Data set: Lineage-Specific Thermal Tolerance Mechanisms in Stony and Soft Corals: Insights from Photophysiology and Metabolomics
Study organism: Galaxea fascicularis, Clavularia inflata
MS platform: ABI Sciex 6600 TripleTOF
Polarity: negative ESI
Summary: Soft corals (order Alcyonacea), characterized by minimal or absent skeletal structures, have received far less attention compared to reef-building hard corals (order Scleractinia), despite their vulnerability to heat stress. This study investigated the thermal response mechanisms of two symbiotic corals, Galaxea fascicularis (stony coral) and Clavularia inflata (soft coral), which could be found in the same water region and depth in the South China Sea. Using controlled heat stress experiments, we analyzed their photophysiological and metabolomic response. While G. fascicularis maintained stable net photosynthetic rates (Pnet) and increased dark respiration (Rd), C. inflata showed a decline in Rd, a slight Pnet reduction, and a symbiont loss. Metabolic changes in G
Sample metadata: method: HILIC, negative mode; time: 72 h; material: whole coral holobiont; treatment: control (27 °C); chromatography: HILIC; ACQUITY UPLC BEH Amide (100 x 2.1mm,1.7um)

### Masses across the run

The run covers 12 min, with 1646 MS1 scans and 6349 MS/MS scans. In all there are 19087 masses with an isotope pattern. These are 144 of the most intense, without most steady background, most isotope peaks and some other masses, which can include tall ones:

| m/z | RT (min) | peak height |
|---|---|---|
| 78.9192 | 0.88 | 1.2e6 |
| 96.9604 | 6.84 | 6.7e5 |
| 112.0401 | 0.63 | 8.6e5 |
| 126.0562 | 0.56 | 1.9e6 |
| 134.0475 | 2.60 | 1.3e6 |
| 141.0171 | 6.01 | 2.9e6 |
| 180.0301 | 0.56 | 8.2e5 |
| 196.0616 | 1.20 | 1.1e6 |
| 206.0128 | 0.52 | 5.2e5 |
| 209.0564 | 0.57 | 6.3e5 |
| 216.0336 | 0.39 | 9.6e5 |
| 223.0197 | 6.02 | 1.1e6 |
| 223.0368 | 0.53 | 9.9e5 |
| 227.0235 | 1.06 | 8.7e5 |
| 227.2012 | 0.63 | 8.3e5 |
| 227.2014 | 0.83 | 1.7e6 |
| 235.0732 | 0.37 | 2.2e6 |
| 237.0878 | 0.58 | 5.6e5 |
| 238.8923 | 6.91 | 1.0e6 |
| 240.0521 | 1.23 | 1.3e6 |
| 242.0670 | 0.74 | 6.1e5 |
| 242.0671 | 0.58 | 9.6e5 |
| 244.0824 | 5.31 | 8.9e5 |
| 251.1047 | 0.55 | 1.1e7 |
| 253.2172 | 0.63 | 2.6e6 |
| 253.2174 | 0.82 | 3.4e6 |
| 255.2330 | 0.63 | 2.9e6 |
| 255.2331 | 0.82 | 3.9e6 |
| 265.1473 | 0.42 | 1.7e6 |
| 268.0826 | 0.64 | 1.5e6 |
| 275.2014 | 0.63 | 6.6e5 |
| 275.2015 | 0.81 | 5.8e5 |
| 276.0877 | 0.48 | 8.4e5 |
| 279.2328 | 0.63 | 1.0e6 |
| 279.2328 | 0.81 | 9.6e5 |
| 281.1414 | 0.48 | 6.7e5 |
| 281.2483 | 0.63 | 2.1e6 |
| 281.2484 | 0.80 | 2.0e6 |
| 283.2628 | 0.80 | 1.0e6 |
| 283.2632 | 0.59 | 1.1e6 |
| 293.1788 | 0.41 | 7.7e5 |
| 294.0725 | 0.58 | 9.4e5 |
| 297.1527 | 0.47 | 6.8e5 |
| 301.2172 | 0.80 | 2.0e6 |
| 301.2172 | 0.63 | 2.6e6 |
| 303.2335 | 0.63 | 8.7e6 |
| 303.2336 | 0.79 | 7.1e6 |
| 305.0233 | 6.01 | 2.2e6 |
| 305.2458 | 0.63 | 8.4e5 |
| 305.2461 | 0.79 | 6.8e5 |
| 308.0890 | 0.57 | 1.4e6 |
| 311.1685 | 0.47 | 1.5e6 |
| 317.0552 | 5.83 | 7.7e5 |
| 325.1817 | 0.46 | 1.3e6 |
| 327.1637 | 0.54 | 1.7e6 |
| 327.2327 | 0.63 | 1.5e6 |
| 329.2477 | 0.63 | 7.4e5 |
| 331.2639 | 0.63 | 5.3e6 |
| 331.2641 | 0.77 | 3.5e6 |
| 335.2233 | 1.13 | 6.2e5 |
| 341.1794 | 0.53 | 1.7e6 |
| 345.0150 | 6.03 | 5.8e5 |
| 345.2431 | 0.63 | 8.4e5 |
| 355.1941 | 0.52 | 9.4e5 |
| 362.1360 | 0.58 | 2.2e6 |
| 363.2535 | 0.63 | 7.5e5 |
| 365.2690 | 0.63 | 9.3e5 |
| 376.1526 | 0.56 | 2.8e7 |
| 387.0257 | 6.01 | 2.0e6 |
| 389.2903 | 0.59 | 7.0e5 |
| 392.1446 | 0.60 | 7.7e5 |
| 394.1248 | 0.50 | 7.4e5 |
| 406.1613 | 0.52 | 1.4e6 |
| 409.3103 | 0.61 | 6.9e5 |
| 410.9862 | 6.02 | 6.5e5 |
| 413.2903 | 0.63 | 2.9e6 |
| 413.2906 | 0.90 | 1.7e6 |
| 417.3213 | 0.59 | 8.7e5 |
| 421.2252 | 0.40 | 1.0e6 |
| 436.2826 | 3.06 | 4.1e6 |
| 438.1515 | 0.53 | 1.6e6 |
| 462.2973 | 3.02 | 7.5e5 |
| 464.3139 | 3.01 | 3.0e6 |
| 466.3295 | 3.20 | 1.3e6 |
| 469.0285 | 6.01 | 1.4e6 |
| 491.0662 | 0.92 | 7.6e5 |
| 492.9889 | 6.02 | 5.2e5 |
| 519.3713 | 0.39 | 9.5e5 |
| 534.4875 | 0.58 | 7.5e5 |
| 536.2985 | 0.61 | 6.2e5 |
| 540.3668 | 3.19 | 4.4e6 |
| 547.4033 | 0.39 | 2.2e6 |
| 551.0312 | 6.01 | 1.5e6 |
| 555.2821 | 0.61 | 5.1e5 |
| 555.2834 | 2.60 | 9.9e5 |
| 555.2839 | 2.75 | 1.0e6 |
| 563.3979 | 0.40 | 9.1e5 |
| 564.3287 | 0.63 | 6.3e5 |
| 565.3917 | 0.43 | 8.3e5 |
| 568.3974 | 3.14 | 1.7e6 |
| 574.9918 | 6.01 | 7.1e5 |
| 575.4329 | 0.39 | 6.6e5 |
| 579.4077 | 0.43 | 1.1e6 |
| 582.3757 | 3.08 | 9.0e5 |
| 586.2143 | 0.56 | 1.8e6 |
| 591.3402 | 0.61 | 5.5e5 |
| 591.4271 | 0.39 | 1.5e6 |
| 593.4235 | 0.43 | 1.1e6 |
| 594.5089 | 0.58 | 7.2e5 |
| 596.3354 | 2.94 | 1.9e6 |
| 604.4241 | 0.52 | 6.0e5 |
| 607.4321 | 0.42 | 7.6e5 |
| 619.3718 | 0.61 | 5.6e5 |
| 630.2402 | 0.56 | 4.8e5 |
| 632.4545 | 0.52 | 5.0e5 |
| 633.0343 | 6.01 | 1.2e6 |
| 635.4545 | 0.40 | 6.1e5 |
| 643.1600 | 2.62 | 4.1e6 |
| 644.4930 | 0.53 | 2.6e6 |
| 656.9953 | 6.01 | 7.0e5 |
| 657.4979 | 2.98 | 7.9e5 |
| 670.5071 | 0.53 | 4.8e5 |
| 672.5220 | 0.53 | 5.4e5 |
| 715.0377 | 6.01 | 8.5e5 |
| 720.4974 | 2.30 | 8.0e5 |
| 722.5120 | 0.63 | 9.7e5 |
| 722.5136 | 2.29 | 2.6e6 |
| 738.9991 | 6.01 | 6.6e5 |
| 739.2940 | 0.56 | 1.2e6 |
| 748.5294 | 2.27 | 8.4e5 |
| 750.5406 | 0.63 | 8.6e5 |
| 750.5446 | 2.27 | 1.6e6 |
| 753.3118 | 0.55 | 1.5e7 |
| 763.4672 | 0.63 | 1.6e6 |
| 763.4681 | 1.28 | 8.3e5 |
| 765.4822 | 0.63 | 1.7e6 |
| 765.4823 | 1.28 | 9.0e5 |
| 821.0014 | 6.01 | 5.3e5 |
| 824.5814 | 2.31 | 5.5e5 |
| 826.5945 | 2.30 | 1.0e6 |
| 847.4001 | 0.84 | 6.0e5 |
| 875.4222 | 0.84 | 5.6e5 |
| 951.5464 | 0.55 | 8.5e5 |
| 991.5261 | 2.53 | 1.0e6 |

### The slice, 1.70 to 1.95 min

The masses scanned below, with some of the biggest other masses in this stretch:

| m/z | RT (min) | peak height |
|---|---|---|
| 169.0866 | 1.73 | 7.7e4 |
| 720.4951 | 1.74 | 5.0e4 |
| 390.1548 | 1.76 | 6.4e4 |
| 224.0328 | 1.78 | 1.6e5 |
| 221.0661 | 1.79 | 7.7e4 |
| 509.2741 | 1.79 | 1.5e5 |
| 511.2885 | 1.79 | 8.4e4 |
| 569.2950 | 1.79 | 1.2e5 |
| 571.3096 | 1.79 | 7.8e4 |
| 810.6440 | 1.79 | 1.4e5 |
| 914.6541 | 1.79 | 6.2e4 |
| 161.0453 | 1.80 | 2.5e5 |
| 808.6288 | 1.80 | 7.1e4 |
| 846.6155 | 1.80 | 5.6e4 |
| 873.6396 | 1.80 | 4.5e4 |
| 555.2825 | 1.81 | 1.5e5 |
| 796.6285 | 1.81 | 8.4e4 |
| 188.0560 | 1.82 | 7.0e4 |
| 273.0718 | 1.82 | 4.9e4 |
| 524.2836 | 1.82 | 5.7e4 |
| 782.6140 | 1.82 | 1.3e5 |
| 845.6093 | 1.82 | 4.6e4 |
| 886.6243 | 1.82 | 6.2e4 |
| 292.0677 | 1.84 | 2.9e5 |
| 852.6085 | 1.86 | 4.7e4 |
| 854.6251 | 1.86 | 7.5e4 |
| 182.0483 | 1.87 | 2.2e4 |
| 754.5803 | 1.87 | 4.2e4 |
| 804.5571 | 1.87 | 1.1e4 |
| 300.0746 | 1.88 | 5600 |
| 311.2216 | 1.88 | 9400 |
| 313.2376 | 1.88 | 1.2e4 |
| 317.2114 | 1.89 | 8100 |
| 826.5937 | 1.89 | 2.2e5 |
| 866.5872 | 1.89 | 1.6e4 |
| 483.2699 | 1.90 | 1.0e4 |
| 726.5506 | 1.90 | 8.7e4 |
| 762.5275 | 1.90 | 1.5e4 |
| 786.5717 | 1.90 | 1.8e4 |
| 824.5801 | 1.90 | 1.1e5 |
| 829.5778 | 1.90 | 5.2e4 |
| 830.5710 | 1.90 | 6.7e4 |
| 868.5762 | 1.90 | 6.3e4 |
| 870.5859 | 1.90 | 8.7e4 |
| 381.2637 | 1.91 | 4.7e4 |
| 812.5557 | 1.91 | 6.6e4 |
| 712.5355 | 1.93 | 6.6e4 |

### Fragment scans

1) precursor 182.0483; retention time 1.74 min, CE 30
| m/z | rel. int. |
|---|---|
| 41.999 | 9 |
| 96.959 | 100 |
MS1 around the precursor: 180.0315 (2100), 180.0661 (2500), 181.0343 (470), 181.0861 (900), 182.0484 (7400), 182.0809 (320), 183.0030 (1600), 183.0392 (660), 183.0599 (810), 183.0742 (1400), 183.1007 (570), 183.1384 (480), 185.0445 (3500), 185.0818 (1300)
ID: Likely formula C5H13NO4S ([M-H]-, ion C5H12NO4S-). This scan alone may not settle the call.
Peak assignments: 41.999: CNO- | 96.959: HO4S-

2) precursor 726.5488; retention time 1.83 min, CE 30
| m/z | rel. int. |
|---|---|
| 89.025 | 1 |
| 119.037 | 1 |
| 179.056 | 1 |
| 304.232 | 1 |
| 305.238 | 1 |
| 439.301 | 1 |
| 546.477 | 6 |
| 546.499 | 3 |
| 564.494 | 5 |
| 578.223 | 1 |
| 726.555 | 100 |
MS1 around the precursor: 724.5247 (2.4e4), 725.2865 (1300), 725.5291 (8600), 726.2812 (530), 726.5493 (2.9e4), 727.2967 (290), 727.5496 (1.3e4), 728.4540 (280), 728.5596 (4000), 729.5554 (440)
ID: Likely formula C41H77NO9 ([M-H]-, ion C41H76NO9-).
Peak assignments: 89.025: C3H5O3- | 179.056: C6H11O6- | 546.477: C31H64NO6- | 546.499: C39H64N- | 564.494: C35H66NO4- | 726.555: C41H76NO9- (precursor)

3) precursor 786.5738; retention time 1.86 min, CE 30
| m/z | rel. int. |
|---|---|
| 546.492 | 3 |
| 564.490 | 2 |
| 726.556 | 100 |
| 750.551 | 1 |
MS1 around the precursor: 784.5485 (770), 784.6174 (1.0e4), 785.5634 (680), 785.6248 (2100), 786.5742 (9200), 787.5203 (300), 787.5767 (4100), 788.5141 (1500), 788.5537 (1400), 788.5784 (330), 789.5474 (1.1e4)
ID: Appears at about the same time as scan 2, and together they fit one molecule, C41H77NO9, as [M-H]- there and [M+CH3COO]- here. So this ion is probably C43H80NO11-.
Peak assignments: 726.556: C41H76NO9-

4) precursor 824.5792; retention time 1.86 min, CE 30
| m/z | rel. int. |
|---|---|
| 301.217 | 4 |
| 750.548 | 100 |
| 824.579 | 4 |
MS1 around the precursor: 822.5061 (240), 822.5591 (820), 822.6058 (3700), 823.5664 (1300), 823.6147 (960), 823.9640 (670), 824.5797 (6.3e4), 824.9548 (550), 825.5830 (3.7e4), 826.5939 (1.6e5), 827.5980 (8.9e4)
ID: Composition C46H83NO9P-; not identified further.

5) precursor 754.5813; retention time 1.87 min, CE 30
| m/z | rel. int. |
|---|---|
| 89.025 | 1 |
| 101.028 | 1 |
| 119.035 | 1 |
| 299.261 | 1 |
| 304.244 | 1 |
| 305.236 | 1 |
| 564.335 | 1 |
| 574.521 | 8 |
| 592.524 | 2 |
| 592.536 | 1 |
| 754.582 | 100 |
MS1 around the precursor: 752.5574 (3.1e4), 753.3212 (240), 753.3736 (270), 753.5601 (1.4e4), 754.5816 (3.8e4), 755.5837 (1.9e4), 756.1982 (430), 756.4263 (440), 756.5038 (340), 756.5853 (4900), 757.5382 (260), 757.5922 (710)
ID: Likely formula C43H81NO9 ([M-H]-, ion C43H80NO9-). Class: Sphingolipids.
Peak assignments: 89.025: C3H5O3- | 119.035: C4H7O4- | 574.521: C37H68NO3- | 754.582: C43H80NO9- (precursor)

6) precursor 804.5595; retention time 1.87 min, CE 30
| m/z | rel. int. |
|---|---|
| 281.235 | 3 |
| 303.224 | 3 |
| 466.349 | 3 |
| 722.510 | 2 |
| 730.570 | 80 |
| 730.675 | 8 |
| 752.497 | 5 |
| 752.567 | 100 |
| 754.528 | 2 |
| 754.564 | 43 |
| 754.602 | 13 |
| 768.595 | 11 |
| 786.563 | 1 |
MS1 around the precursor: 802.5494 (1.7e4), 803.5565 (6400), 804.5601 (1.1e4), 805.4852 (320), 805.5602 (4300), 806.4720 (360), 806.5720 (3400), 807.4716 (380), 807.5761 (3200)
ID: Ion formula probably C46H79NO8P-.

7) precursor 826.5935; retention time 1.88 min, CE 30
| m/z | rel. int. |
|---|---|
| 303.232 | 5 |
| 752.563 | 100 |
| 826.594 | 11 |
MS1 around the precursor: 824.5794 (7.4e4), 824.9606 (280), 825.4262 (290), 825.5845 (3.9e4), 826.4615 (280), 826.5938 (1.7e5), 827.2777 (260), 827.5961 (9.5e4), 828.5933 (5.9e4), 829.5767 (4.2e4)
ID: Composition C46H85NO9P-; not identified further.

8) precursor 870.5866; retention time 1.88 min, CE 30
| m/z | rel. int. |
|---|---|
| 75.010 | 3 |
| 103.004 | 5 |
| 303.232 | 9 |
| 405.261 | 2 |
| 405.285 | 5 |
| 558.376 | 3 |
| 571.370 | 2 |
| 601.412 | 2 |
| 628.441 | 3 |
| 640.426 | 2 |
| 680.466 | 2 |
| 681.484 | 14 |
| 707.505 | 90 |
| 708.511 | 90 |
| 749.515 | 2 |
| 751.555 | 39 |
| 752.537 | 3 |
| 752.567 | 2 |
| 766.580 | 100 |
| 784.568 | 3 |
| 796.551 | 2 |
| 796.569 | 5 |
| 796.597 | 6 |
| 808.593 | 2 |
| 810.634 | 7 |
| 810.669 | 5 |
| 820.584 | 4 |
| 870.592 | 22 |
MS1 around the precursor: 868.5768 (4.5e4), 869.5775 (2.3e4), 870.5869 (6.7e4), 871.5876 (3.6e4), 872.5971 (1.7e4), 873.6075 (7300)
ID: Composition C47H85NO11P-; not identified further. Another ion of the same compound would help confirm this.

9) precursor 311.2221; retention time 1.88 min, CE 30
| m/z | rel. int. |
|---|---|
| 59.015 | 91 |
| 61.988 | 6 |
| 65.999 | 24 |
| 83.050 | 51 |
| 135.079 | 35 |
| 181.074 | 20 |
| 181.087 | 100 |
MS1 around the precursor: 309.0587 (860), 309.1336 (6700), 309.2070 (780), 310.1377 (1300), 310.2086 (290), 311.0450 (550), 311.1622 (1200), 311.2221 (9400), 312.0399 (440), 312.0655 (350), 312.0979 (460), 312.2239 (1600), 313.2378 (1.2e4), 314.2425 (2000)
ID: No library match. Ranked ion formulas (unconfirmed): C18H31O4- 0.74. Top candidate: [M-H]- of C18H32O4. Assuming C18H31O4-: peaks explained: 181.087 C10H13O3-, 83.050 C5H7O-, 59.015 C2H3O2-.

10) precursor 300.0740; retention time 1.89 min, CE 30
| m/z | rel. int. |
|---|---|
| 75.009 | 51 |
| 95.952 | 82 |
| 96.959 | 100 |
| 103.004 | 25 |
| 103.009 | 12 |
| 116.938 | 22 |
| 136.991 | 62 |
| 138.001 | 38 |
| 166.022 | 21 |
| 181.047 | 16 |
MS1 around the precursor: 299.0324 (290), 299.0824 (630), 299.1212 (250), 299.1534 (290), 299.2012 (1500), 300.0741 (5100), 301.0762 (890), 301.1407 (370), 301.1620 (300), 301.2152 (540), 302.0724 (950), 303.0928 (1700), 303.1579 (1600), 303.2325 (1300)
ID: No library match. Ranked ion formulas (unconfirmed): C9H18NO8S- 0.09. Small ions: 103.004 C3H3O4-, 75.009 C2H3O3-.

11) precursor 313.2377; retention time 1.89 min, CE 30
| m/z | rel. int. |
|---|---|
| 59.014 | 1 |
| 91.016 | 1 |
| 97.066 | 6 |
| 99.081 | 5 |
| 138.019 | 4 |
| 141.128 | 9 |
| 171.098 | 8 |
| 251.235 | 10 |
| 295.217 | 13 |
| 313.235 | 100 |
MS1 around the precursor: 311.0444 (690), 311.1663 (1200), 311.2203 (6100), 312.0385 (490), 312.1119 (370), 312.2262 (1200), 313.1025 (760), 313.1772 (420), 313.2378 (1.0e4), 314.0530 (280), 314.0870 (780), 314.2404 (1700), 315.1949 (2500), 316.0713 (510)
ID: Ion formula probably C18H33O4-.

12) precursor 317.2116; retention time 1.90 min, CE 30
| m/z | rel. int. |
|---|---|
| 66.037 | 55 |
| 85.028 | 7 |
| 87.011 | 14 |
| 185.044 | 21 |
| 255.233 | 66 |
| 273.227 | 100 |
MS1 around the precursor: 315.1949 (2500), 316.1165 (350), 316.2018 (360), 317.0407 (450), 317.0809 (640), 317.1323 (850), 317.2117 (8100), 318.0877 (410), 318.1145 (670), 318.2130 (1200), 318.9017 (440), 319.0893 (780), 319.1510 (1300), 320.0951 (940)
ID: Ion formula probably C20H29O3-. Possibly formed in the source. Some main peaks are unassigned, so the spectrum may be mixed.

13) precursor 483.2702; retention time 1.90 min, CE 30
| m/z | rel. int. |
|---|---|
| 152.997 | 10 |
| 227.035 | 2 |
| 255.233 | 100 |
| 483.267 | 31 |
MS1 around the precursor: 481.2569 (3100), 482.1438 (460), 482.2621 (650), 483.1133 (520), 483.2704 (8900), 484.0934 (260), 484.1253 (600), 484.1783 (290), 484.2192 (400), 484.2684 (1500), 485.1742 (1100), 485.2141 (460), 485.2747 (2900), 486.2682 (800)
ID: A weak lead: LPG 16:0, C22H45O9P, [M-H]-.
Peak assignments: 152.997: C3H6O5P- | 255.233: C16H31O2- | 483.267: C22H44O9P- (precursor)

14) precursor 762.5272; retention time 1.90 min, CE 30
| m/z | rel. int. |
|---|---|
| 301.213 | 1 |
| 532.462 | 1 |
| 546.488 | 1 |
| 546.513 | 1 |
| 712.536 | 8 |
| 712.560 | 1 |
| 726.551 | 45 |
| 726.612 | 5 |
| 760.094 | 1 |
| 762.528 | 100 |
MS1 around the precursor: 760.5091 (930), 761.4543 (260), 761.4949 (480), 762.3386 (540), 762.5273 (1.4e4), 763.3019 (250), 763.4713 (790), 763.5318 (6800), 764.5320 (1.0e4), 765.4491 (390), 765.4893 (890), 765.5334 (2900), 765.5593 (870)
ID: Comes out with scan 2, and together they fit one molecule, C41H77NO9, as [M-H]- there and [M+Cl]- here. Likely the lipid HexCer 35:2;O3 (C41H77NO9, [M+Cl]-). Another ion of the same compound would help confirm this.
Peak assignments: 712.536: C40H74NO9- | 726.551: C41H76NO9- | 762.528: C41H77ClNO9- (precursor)

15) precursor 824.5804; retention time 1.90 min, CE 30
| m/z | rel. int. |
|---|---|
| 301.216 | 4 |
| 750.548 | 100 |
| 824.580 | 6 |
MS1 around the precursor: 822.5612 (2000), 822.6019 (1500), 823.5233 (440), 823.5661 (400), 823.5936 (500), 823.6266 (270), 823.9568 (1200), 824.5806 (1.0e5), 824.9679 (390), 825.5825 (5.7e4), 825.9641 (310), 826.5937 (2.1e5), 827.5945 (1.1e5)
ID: Composition C46H83NO9P-; not identified further.

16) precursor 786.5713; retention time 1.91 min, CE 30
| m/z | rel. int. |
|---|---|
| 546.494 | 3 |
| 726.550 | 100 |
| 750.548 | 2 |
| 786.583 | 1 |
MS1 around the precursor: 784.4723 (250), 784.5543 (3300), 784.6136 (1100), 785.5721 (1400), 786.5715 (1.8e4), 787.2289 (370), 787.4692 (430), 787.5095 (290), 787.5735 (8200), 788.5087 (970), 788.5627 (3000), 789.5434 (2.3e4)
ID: Elutes with scan 14, and together they fit one molecule, C41H77NO9, as [M+Cl]- there and [M+CH3COO]- here. So this ion is probably C43H80NO11-.
Peak assignments: 726.550: C41H76NO9-

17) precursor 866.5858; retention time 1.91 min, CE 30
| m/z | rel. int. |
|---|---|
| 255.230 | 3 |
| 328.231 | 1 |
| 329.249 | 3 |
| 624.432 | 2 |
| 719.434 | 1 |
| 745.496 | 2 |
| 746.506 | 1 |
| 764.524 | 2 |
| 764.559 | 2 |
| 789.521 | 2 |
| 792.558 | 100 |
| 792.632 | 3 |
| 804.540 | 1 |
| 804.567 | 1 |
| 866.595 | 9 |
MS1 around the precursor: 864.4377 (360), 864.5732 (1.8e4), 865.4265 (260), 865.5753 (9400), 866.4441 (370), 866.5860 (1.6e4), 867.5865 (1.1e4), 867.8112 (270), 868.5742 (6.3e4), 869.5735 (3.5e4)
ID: Ion formula probably C48H83NO10P-. What was isolated is the M+2 isotope of that ion.

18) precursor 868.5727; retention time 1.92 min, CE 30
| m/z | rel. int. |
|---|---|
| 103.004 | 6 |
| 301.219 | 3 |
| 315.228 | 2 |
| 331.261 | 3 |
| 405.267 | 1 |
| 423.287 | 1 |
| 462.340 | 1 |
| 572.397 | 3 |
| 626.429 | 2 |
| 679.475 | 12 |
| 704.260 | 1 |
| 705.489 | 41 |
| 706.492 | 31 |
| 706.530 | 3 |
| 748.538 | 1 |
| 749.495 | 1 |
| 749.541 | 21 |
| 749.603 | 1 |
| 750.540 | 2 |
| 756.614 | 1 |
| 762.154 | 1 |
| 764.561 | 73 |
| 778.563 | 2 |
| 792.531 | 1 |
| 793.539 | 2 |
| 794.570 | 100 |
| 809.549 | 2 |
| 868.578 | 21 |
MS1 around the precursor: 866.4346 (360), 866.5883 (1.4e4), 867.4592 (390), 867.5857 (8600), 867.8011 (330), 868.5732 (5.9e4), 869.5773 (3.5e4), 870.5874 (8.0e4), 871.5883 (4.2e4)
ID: Lipid HexCer 37:2;O3 (C43H81NO9, [M+CF3COO]-); chains and positions are not fixed. Another ion of the same compound would help confirm this.
Peak assignments: 103.004: C3H3O4- | 794.570: C43H79F3NO8- | 868.578: C45H81F3NO11- (precursor)

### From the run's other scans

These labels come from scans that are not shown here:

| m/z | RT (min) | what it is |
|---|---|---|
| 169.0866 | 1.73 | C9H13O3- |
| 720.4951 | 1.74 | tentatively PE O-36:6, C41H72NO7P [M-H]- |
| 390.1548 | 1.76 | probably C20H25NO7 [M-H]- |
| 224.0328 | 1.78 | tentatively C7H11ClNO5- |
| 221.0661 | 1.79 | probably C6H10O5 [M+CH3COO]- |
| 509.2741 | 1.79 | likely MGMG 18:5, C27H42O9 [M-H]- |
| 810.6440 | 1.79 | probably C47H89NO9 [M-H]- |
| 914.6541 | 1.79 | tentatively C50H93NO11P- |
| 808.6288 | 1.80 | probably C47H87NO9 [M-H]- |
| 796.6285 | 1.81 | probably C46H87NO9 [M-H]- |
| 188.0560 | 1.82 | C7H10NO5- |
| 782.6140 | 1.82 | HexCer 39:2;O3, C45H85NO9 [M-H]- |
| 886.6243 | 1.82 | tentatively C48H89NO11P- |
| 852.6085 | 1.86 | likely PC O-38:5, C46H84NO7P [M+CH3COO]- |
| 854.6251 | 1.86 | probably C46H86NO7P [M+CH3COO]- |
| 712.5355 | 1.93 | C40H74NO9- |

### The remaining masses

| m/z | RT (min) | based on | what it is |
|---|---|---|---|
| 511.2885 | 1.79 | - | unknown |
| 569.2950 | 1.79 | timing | probably [M+CH3COO]- of the molecule that gives 509.2741 (likely MGMG 18:5) |
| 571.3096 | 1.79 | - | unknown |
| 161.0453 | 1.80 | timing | probably [M-H]- of the molecule that gives 221.0661 (C6H10O5) |
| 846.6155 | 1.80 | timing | probably [M+Cl]- of the molecule that gives 810.6440 (C47H89NO9) |
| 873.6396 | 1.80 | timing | probably [M+NO3]- of the molecule that gives 810.6440 (C47H89NO9) |
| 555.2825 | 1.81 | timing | probably [M+HCOO]- of the molecule that gives 509.2741 (likely MGMG 18:5) |
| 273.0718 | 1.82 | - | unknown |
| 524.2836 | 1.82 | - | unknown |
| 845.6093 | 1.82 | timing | probably [M+NO3]- of the molecule that gives 782.6140 (HexCer 39:2;O3) |
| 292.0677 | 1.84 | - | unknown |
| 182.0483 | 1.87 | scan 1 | probably C5H13NO4S [M-H]- |
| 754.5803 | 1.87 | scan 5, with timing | probably [M-H]- of the molecule that gives 868.5762 (likely HexCer 37:2;O3) |
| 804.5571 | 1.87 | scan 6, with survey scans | probably an isotope peak of 802.5519, and not the ion that its scan alone suggests |
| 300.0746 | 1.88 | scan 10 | unknown |
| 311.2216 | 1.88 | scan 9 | unknown |
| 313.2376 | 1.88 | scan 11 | tentatively C18H33O4- |
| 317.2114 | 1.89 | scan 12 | tentatively C20H29O3- (the spectrum may be mixed) |
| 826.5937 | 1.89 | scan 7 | probably C46H85NO9P- |
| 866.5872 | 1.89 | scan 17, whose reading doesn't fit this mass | unknown |
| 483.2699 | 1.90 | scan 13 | tentatively LPG 16:0, C22H45O9P [M-H]- |
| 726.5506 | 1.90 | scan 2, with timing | probably [M-H]- of the molecule that gives 762.5275 (likely HexCer 35:2;O3) |
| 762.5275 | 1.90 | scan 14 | likely HexCer 35:2;O3, C41H77NO9 [M+Cl]- |
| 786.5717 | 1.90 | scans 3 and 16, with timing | probably [M+CH3COO]- of the molecule that gives 762.5275 (likely HexCer 35:2;O3) |
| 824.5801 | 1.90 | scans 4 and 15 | probably C46H83NO9P- |
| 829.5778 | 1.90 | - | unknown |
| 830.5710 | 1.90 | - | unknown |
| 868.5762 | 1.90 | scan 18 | likely HexCer 37:2;O3, C43H81NO9 [M+CF3COO]- |
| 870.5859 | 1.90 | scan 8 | probably C47H85NO11P- |
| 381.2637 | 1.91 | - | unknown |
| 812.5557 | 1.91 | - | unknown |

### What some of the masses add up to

- At 1.79 min, 3 masses probably come from one molecule, likely MGMG 18:5 (C27H42O9): 509.2741 [M-H]-, 555.2825 [M+HCOO]- and 569.2950 [M+CH3COO]-.
- At 1.79 min, 3 masses probably come from one molecule, C47H89NO9: 810.6440 [M-H]-, 846.6155 [M+Cl]- and 873.6396 [M+NO3]-.
- At 1.79 min, 2 masses probably come from one molecule, C6H10O5: 221.0661 [M+CH3COO]- and 161.0453 [M-H]-.
- At 1.82 min, 2 masses probably come from one molecule, HexCer 39:2;O3 (C45H85NO9): 782.6140 [M-H]- and 845.6093 [M+NO3]-.
- At 1.90 min, 2 masses probably come from one molecule, likely HexCer 37:2;O3 (C43H81NO9): 868.5762 [M+CF3COO]- and 754.5803 [M-H]-.
- At 1.90 min, 3 masses probably come from one molecule, likely HexCer 35:2;O3 (C41H77NO9): 762.5275 [M+Cl]-, 726.5506 [M-H]- and 786.5717 [M+CH3COO]-.